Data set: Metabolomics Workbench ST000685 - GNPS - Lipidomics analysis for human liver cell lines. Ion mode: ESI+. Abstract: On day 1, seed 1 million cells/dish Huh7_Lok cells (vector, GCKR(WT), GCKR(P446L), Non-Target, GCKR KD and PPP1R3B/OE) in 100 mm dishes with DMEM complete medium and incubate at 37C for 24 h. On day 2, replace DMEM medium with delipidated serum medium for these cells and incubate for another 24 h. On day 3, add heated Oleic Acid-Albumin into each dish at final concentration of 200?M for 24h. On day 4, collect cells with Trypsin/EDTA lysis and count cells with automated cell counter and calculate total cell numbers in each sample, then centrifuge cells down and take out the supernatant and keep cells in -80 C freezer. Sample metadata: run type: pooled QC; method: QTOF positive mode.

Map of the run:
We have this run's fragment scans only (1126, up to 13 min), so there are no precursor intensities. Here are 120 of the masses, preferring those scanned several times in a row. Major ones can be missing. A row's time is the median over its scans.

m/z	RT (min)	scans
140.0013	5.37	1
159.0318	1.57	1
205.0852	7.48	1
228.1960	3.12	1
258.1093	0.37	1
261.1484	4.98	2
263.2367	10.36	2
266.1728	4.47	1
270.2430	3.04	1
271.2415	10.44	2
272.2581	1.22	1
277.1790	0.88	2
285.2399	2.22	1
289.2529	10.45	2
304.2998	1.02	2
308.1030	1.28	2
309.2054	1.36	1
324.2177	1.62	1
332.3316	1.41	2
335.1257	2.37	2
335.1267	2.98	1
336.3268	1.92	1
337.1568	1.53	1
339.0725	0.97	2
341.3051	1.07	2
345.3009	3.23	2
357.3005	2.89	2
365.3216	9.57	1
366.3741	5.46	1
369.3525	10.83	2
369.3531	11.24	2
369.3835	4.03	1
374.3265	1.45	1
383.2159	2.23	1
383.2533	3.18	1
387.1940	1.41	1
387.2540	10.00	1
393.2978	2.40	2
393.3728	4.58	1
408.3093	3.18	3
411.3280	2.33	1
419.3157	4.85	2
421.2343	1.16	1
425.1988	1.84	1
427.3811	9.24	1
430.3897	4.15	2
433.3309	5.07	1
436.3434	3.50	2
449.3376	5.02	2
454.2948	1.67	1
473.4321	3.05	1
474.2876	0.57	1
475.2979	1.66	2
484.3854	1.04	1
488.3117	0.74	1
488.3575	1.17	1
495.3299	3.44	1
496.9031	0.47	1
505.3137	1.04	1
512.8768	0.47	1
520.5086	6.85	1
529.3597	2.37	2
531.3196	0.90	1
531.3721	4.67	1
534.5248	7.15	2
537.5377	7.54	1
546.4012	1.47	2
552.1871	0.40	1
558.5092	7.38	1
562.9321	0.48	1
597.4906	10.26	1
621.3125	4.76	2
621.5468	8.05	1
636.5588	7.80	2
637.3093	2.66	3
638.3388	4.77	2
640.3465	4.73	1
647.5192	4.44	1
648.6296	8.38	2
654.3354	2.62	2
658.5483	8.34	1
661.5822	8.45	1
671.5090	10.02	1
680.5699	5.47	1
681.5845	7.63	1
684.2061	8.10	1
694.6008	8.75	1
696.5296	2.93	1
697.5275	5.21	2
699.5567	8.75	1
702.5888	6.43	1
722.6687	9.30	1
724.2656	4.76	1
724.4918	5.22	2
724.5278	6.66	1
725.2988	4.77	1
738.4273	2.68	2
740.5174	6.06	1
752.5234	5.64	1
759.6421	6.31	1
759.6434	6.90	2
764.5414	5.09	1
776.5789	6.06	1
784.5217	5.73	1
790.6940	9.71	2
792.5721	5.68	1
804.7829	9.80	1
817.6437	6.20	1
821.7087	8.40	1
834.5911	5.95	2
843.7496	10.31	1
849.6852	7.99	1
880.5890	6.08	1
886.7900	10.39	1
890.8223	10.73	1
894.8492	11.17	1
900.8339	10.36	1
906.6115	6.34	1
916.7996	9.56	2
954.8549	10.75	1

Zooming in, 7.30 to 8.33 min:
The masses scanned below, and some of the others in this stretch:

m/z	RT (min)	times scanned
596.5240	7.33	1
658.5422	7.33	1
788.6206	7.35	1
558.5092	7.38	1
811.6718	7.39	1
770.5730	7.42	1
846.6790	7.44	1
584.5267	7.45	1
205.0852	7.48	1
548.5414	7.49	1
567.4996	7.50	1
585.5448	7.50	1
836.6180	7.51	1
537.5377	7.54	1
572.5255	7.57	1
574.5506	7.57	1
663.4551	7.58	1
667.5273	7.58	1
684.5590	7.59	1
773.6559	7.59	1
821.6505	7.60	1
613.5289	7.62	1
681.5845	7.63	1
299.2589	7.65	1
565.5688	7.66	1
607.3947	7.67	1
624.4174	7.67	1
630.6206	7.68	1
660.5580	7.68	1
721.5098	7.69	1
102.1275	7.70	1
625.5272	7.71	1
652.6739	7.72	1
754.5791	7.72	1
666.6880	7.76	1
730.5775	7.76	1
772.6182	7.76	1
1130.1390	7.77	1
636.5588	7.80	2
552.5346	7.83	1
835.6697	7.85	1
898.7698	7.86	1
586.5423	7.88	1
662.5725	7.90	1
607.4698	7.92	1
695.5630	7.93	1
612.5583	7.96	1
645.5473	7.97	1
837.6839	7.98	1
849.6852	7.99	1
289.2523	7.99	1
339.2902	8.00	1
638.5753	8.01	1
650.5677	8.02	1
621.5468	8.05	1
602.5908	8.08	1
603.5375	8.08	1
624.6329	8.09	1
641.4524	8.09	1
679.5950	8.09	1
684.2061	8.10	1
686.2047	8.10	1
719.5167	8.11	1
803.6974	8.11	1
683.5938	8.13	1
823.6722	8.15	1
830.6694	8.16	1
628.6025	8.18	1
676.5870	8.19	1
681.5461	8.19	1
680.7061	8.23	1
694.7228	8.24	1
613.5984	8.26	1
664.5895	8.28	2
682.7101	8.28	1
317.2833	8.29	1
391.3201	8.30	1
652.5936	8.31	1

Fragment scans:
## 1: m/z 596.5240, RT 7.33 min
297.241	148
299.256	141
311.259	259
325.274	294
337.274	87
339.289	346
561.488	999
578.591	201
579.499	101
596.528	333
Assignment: The ion is C36H70NO5+. Likely class: Glycerolipids.
Fragment ions:
- m/z 297.241 C18H33O3+
- m/z 299.256 C18H35O3+
- m/z 325.274 C20H37O3+
- m/z 337.274 C21H37O3+
- m/z 339.289 C21H39O3+
- m/z 561.488 C36H65O4+ (loss of H2O + NH3)
- m/z 579.499 C36H67O5+ (loss of NH3)
- m/z 596.528 C36H70NO5+ precursor

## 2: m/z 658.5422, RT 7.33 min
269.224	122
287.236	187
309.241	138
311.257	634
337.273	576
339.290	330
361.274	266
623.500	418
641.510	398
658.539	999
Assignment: Fragments are those of a diacylglycerol. Mass fits DG 38:6, C41H68O5, as [M+NH4]+. Sum composition; the individual chains are not resolved.
Fragment ions:
- m/z 269.224 C20H29+
- m/z 287.236 C20H31O+
- m/z 309.241 C19H33O3+
- m/z 311.257 C19H35O3+
- m/z 337.273 C21H37O3+
- m/z 339.290 C21H39O3+
- m/z 361.274 C23H37O3+
- m/z 623.500 C41H67O4+ (loss of H2O + NH3)
- m/z 641.510 C41H69O5+ (loss of NH3)
- m/z 658.539 C41H72NO5+ precursor

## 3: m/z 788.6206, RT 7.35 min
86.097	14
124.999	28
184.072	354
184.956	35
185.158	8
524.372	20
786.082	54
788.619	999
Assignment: phosphatidylcholine; PC 36:1; C44H86NO8P; [M+H]+.
Fragment ions:
- m/z 124.999 C2H6O4P+
- m/z 184.072 C5H15NO4P+
- m/z 524.372 C26H55NO7P+
- m/z 788.619 C44H87NO8P+ precursor

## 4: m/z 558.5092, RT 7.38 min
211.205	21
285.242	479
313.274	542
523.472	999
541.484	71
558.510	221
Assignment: Lipid: DG 14:0_16:0 (C33H64O5, [M+NH4]+).
Fragment ions:
- m/z 285.242 C17H33O3+
- m/z 313.274 C19H37O3+
- m/z 523.472 C33H63O4+ (loss of H2O + NH3)
- m/z 541.484 C33H65O5+ (loss of NH3)
- m/z 558.510 C33H68NO5+ precursor

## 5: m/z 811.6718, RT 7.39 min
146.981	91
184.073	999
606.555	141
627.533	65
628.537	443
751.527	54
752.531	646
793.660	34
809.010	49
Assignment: Lipid SM 42:3;O2 (C47H91N2O6P, [M+H]+); chains and positions are not fixed.
Fragment ions:
- m/z 184.073 C5H15NO4P+
- m/z 606.555 C35H77NO4P+

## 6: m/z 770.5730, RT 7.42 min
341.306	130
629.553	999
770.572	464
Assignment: Likely formula C43H80NO8P ([M+H]+, ion C43H81NO8P+).
Fragment ions:
- m/z 629.553 C41H73O4+
- m/z 770.572 C43H81NO8P+ precursor

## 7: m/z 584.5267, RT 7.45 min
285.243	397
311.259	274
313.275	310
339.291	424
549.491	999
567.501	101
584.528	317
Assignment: Lipid: DG 32:1 (C35H66O5, [M+NH4]+).
Fragment ions:
- m/z 285.243 C17H33O3+
- m/z 311.259 C19H35O3+
- m/z 313.275 C19H37O3+
- m/z 339.291 C21H39O3+
- m/z 549.491 C35H65O4+ (loss of H2O + NH3)
- m/z 567.501 C35H67O5+ (loss of NH3)
- m/z 584.528 C35H70NO5+ precursor

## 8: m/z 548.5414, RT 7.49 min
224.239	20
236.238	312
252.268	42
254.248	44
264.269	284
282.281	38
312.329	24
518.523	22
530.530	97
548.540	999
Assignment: Lipid: Cer 36:1;O2 (C36H71NO3, [M+H-H2O]+). Only the total of carbons and double bonds is known.
Fragment ions:
- m/z 236.238 C16H30N+
- m/z 252.268 C17H34N+
- m/z 254.248 C16H32NO+
- m/z 264.269 C18H34N+
- m/z 282.281 C18H36NO+
- m/z 518.523 C35H68NO+ (loss of CH2O)
- m/z 530.530 C36H68NO+ (loss of H2O)
- m/z 548.540 C36H70NO2+ precursor

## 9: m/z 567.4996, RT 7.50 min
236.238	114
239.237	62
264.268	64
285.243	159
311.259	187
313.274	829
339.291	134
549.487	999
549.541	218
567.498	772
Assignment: Appears at about the same time as scan 7, and together they fit one molecule, C35H66O5, as [M+NH4]+ there and [M+H]+ here. That would make the ion C35H67O5+.
Fragment ions:
- m/z 239.237 C16H31O+
- m/z 285.243 C17H33O3+
- m/z 311.259 C19H35O3+
- m/z 313.274 C19H37O3+
- m/z 339.291 C21H39O3+
- m/z 549.487 C35H65O4+ (loss of H2O)
- m/z 567.498 C35H67O5+ precursor

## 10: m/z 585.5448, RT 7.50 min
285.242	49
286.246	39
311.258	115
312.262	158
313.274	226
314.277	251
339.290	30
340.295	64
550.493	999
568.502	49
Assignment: Formula candidates: C36H73O5+ 0.39. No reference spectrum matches.

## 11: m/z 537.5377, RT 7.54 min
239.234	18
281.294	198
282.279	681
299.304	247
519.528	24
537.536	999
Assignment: Likely N-[2-(hexadecanoylamino)ethyl]hexadecanamide, CCCCCCCCCCCCCCCC(=O)NCCNC(=O)CCCCCCCCCCCCCCC or a close isomer (C34H68N2O2, [M+H]+).
Fragment ions:
- m/z 281.294 C18H37N2+
- m/z 282.279 C18H36NO+
- m/z 299.304 C18H39N2O+
- m/z 537.536 C34H69N2O2+ precursor

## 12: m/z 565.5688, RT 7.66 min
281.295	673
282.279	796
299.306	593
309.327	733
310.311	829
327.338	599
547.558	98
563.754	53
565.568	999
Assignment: Likely N-[2-(hexadecanoylamino)ethyl]octadecanamide, CCCCCCCCCCCCCCCCCC(=O)NCCNC(=O)CCCCCCCCCCCCCCC or a close isomer (C36H72N2O2, [M+H]+).
Fragment ions:
- m/z 281.295 C18H37N2+
- m/z 282.279 C18H36NO+
- m/z 299.306 C18H39N2O+
- m/z 309.327 C20H41N2+
- m/z 310.311 C20H40NO+
- m/z 327.338 C20H43N2O+
- m/z 547.558 C36H71N2O+ (loss of H2O)
- m/z 565.568 C36H73N2O2+ precursor

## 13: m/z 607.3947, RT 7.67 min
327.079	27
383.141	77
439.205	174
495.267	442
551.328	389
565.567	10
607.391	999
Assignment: Likely formula C38H55O4P ([M+H]+, ion C38H56O4P+).
Fragment ions:
- m/z 383.141 C22H24O4P+
- m/z 439.205 C26H32O4P+
- m/z 495.267 C30H40O4P+
- m/z 551.328 C34H48O4P+ (loss of C4H8)
- m/z 607.391 C38H56O4P+ precursor
Possible structures for C38H55O4P [M+H]+ (probability):
- CC(C)(C)c1ccc(OP(=O)(Oc2ccc(C(C)(C)C)cc2C(C)(C)C)Oc2ccc(C(C)(C)C)cc2C(C)(C)C)cc1 (in silico) (16%)
- (2-tert-butylphenyl) bis(2,4-ditert-butylphenyl) phosphate, CC(C)(C)c1ccc(OP(=O)(Oc2ccccc2C(C)(C)C)Oc2ccc(C(C)(C)C)cc2C(C)(C)C)c(C(C)(C)C)c1 (4%)
- not listed (80%)

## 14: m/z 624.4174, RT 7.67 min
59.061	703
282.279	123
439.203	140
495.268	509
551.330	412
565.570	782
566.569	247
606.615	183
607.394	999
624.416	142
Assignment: Appears at about the same time as scan 13, and together they fit one molecule, C38H55O4P, as [M+H]+ there and [M+NH4]+ here. So this ion is probably C38H59NO4P+.
Fragment ions:
- m/z 282.279 C18H36NO+
- m/z 439.203 C26H32O4P+
- m/z 495.268 C30H40O4P+
- m/z 551.330 C34H48O4P+ (loss of C4H11N)
- m/z 607.394 C38H56O4P+ (loss of NH3)
- m/z 624.416 C38H59NO4P+ precursor

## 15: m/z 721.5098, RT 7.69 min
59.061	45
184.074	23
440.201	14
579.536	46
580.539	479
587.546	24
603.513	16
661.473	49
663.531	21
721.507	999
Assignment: Tentative composition C44H70N2O4P+. Another ion of the same compound would help confirm this.

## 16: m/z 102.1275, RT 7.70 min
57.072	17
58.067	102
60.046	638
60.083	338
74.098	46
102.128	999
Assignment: Tentative composition C6H16N+.

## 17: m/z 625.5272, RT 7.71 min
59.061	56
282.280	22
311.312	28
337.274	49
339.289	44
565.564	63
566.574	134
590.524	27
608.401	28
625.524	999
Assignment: Small ions: 59.061 C2H7N2+. No formula scored well. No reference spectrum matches.

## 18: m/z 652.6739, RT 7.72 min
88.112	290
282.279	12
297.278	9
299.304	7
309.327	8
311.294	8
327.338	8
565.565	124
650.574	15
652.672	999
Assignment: Small ions: 88.112 C5H14N+. Formula candidates: C46H86N+ 0.33. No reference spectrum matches.

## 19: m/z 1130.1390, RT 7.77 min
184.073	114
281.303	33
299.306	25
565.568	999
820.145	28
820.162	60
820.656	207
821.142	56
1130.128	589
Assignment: Tentative composition C72H145N4O4+. Another ion of the same compound would help confirm this. Some main peaks are unassigned, so the spectrum may be mixed.

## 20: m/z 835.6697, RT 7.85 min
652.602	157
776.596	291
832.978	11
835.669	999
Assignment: Likely the lipid SM 42:2;O2 (C47H93N2O6P, [M+Na]+).
Fragment ions:
- m/z 776.596 C44H84NNaO6P+ (loss of C3H9N)
- m/z 835.669 C47H93N2NaO6P+ precursor

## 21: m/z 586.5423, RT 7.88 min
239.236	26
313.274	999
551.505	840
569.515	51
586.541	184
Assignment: [M+NH4]+ of DG 16:0_16:0, C35H68O5 (rule-based lipid annotation).
Fragment ions:
- m/z 313.274 C19H37O3+
- m/z 551.505 C35H67O4+ (loss of H2O + NH3)
- m/z 569.515 C35H69O5+ (loss of NH3)
- m/z 586.541 C35H72NO5+ precursor

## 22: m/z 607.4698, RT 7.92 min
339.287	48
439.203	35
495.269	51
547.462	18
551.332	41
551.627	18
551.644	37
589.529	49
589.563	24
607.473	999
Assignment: Elutes with scan 21, and together they fit one molecule, C35H68O5, as [M+NH4]+ there and [M+K]+ here. So this ion is probably C35H68KO5+.

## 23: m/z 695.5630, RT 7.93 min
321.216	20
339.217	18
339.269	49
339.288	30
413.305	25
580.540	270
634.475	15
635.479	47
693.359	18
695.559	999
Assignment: Tentative composition C45H75O5+.

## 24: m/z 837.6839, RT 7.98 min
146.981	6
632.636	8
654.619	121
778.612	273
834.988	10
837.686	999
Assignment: Likely the lipid SM 42:1;O2 (C47H95N2O6P, [M+Na]+).
Fragment ions:
- m/z 778.612 C44H86NNaO6P+ (loss of C3H9N)
- m/z 837.686 C47H95N2NaO6P+ precursor

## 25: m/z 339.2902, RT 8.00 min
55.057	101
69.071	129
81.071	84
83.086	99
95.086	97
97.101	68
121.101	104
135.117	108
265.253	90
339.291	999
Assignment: The ion is C21H39O3+. May be an in-source fragment.
Fragment ions:
- m/z 81.071 C6H9+
- m/z 83.086 C6H11+
- m/z 95.086 C7H11+
- m/z 97.101 C7H13+
- m/z 121.101 C9H13+
- m/z 135.117 C10H15+
- m/z 265.253 C18H33O+ (loss of C3H6O2)
- m/z 339.291 C21H39O3+ precursor

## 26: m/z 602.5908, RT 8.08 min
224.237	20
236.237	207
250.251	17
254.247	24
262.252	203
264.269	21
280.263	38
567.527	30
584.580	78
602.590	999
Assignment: A weak lead: Cer 40:2;O2, C40H77NO3, [M+H-H2O]+.
Fragment ions:
- m/z 224.237 C15H30N+
- m/z 236.237 C16H30N+
- m/z 250.251 C17H32N+
- m/z 254.247 C16H32NO+
- m/z 262.252 C18H32N+
- m/z 264.269 C18H34N+
- m/z 280.263 C18H34NO+
- m/z 602.590 C40H76NO2+ precursor

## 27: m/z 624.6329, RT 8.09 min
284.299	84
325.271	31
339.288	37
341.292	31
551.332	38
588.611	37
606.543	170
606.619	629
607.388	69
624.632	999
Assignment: Likely formula C40H81NO3 ([M+H]+, ion C40H82NO3+).
Fragment ions:
- m/z 325.271 C20H37O3+
- m/z 339.288 C21H39O3+
- m/z 588.611 C40H78NO+ (loss of 2 H2O)
- m/z 606.619 C40H80NO2+ (loss of H2O)
- m/z 624.632 C40H82NO3+ precursor

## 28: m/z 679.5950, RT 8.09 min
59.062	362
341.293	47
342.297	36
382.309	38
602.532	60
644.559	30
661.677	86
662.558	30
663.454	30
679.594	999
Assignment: Tentative composition C41H79N2O5+. Another ion of the same compound would help confirm this.

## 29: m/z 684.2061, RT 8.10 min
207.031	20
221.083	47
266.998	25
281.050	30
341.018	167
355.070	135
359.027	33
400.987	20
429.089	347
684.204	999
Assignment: Reads as siloxane background ion.

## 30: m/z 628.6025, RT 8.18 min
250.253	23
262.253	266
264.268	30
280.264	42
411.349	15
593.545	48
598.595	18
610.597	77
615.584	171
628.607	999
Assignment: Likely the lipid Cer 42:3;O2 (C42H79NO3, [M+H-H2O]+).
Fragment ions:
- m/z 250.253 C17H32N+
- m/z 262.253 C18H32N+
- m/z 264.268 C18H34N+
- m/z 280.264 C18H34NO+
- m/z 598.595 C41H76NO+ (loss of CH2O)
- m/z 628.607 C42H78NO2+ precursor

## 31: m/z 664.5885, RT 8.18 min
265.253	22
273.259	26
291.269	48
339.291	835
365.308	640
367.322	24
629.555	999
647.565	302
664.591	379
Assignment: The ion is C41H78NO5+.
Fragment ions:
- m/z 291.269 C20H35O+
- m/z 664.591 C41H78NO5+ precursor

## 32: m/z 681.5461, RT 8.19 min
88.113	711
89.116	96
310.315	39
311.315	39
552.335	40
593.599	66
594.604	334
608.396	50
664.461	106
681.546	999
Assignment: The ion is C42H74NaO5+. Another ion of the same compound would help confirm this.

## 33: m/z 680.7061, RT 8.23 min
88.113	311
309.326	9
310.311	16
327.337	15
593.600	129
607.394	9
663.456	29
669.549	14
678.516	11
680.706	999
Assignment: Small ions: 88.113 C5H14N+. Formula candidates: C48H90N+ 0.48; C43H90N3O2+ 0.08. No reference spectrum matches.

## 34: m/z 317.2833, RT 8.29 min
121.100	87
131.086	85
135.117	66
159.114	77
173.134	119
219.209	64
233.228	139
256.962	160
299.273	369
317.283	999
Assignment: Tentative composition C22H37O+.
Fragment ions:
- m/z 121.100 C9H13+
- m/z 131.086 C10H11+
- m/z 135.117 C10H15+
- m/z 219.209 C16H27+ (loss of C6H10O)
- m/z 233.228 C17H29+ (loss of C5H8O)
- m/z 299.273 C22H35+ (loss of H2O)
- m/z 317.283 C22H37O+ precursor

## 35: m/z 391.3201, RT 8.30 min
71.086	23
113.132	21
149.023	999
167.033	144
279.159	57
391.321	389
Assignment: Tentative composition C25H43O3+. A better scan would help confirm this.

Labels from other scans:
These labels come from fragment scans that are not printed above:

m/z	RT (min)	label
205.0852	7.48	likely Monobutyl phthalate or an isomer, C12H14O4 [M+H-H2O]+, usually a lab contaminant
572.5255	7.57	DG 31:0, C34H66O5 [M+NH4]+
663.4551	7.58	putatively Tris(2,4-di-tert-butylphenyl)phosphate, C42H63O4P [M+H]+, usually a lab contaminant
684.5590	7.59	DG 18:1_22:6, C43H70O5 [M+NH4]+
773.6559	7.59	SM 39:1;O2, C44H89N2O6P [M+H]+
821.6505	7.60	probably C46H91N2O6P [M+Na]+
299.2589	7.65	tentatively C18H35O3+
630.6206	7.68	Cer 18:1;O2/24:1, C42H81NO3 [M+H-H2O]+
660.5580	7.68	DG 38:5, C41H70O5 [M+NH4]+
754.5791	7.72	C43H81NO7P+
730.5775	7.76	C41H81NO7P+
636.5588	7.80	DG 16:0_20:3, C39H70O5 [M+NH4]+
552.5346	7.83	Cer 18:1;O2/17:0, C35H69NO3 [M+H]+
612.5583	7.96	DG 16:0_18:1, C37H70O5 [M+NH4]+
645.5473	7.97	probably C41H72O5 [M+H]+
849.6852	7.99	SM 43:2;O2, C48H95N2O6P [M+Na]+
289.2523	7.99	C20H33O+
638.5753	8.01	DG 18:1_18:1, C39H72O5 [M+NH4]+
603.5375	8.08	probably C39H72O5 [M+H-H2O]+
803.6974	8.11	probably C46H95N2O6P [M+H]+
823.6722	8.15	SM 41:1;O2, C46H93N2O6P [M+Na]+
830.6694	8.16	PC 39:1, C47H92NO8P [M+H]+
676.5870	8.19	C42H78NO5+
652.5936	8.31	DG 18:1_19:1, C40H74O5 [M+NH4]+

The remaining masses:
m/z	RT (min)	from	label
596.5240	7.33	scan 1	C36H70NO5+
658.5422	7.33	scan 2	DG 38:6, C41H68O5 [M+NH4]+
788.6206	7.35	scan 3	PC 36:1, C44H86NO8P [M+H]+
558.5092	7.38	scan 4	DG 14:0_16:0, C33H64O5 [M+NH4]+
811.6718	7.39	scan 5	SM 42:3;O2, C47H91N2O6P [M+H]+
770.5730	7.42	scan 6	probably C43H80NO8P [M+H]+
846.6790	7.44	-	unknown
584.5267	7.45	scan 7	DG 32:1, C35H66O5 [M+NH4]+
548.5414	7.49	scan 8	Cer 36:1;O2, C36H71NO3 [M+H-H2O]+
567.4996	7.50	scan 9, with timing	probably [M+H]+ of the molecule that gives 584.5267 (DG 32:1)
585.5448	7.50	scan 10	unknown
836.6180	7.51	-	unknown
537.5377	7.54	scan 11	likely N-[2-(hexadecanoylamino)ethyl]hexadecanamide or an isomer, C34H68N2O2 [M+H]+, usually a lab contaminant
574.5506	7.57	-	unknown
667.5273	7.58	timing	probably [M+H]+ of the molecule that gives 684.5590 (DG 18:1_22:6)
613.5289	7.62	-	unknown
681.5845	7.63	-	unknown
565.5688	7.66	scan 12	likely N-[2-(hexadecanoylamino)ethyl]octadecanamide or an isomer, C36H72N2O2 [M+H]+, usually a lab contaminant
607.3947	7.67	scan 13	probably C38H55O4P [M+H]+
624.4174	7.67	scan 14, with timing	probably [M+NH4]+ of the molecule that gives 607.3947 (C38H55O4P)
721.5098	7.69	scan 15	tentatively C44H70N2O4P+
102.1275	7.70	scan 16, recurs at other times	tentatively C6H16N+ (perhaps background, or a peak's tail)
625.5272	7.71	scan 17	unknown
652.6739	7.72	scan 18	unknown
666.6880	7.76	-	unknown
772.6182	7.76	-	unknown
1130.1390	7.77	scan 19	tentatively C72H145N4O4+ (the spectrum may be mixed)
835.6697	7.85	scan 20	likely SM 42:2;O2, C47H93N2O6P [M+Na]+
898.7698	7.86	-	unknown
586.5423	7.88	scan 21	DG 16:0_16:0, C35H68O5 [M+NH4]+
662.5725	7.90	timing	probably [M+NH4]+ of the molecule that gives 645.5473 (C41H72O5)
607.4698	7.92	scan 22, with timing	probably [M+K]+ of the molecule that gives 586.5423 (DG 16:0_16:0)
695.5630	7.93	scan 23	tentatively C45H75O5+
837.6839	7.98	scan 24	likely SM 42:1;O2, C47H95N2O6P [M+Na]+
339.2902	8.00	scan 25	C21H39O3+
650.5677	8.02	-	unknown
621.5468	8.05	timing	probably [M+H]+ of the molecule that gives 638.5753 (DG 18:1_18:1)
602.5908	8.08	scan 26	tentatively Cer 40:2;O2, C40H77NO3 [M+H-H2O]+
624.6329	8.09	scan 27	probably C40H81NO3 [M+H]+
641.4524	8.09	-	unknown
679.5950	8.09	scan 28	tentatively C41H79N2O5+
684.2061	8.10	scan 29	probably a siloxane background ion
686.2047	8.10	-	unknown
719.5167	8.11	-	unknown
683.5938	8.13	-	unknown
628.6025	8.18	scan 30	likely Cer 42:3;O2, C42H79NO3 [M+H-H2O]+
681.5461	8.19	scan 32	probably C42H74NaO5+
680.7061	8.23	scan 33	unknown
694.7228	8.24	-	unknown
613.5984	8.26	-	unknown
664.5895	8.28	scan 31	C41H78NO5+
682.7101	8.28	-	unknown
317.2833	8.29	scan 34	tentatively C22H37O+
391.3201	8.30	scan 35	tentatively C25H43O3+

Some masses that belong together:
- At 7.45 min, 2 masses probably come from one molecule, DG 32:1 (C35H66O5): 584.5267 [M+NH4]+ and 567.4996 [M+H]+.
- At 7.59 min, 2 masses probably come from one molecule, DG 18:1_22:6 (C43H70O5): 684.5590 [M+NH4]+ and 667.5273 [M+H]+.
- At 7.67 min, 2 masses probably come from one molecule, C38H55O4P: 607.3947 [M+H]+ and 624.4174 [M+NH4]+.
- At 7.88 min, 2 masses probably come from one molecule, DG 16:0_16:0 (C35H68O5): 586.5423 [M+NH4]+ and 607.4698 [M+K]+.
- At 7.97 min, 2 masses probably come from one molecule, C41H72O5: 645.5473 [M+H]+ and 662.5725 [M+NH4]+.
- At 8.01 min, 2 masses probably come from one molecule, DG 18:1_18:1 (C39H72O5): 638.5753 [M+NH4]+ and 621.5468 [M+H]+.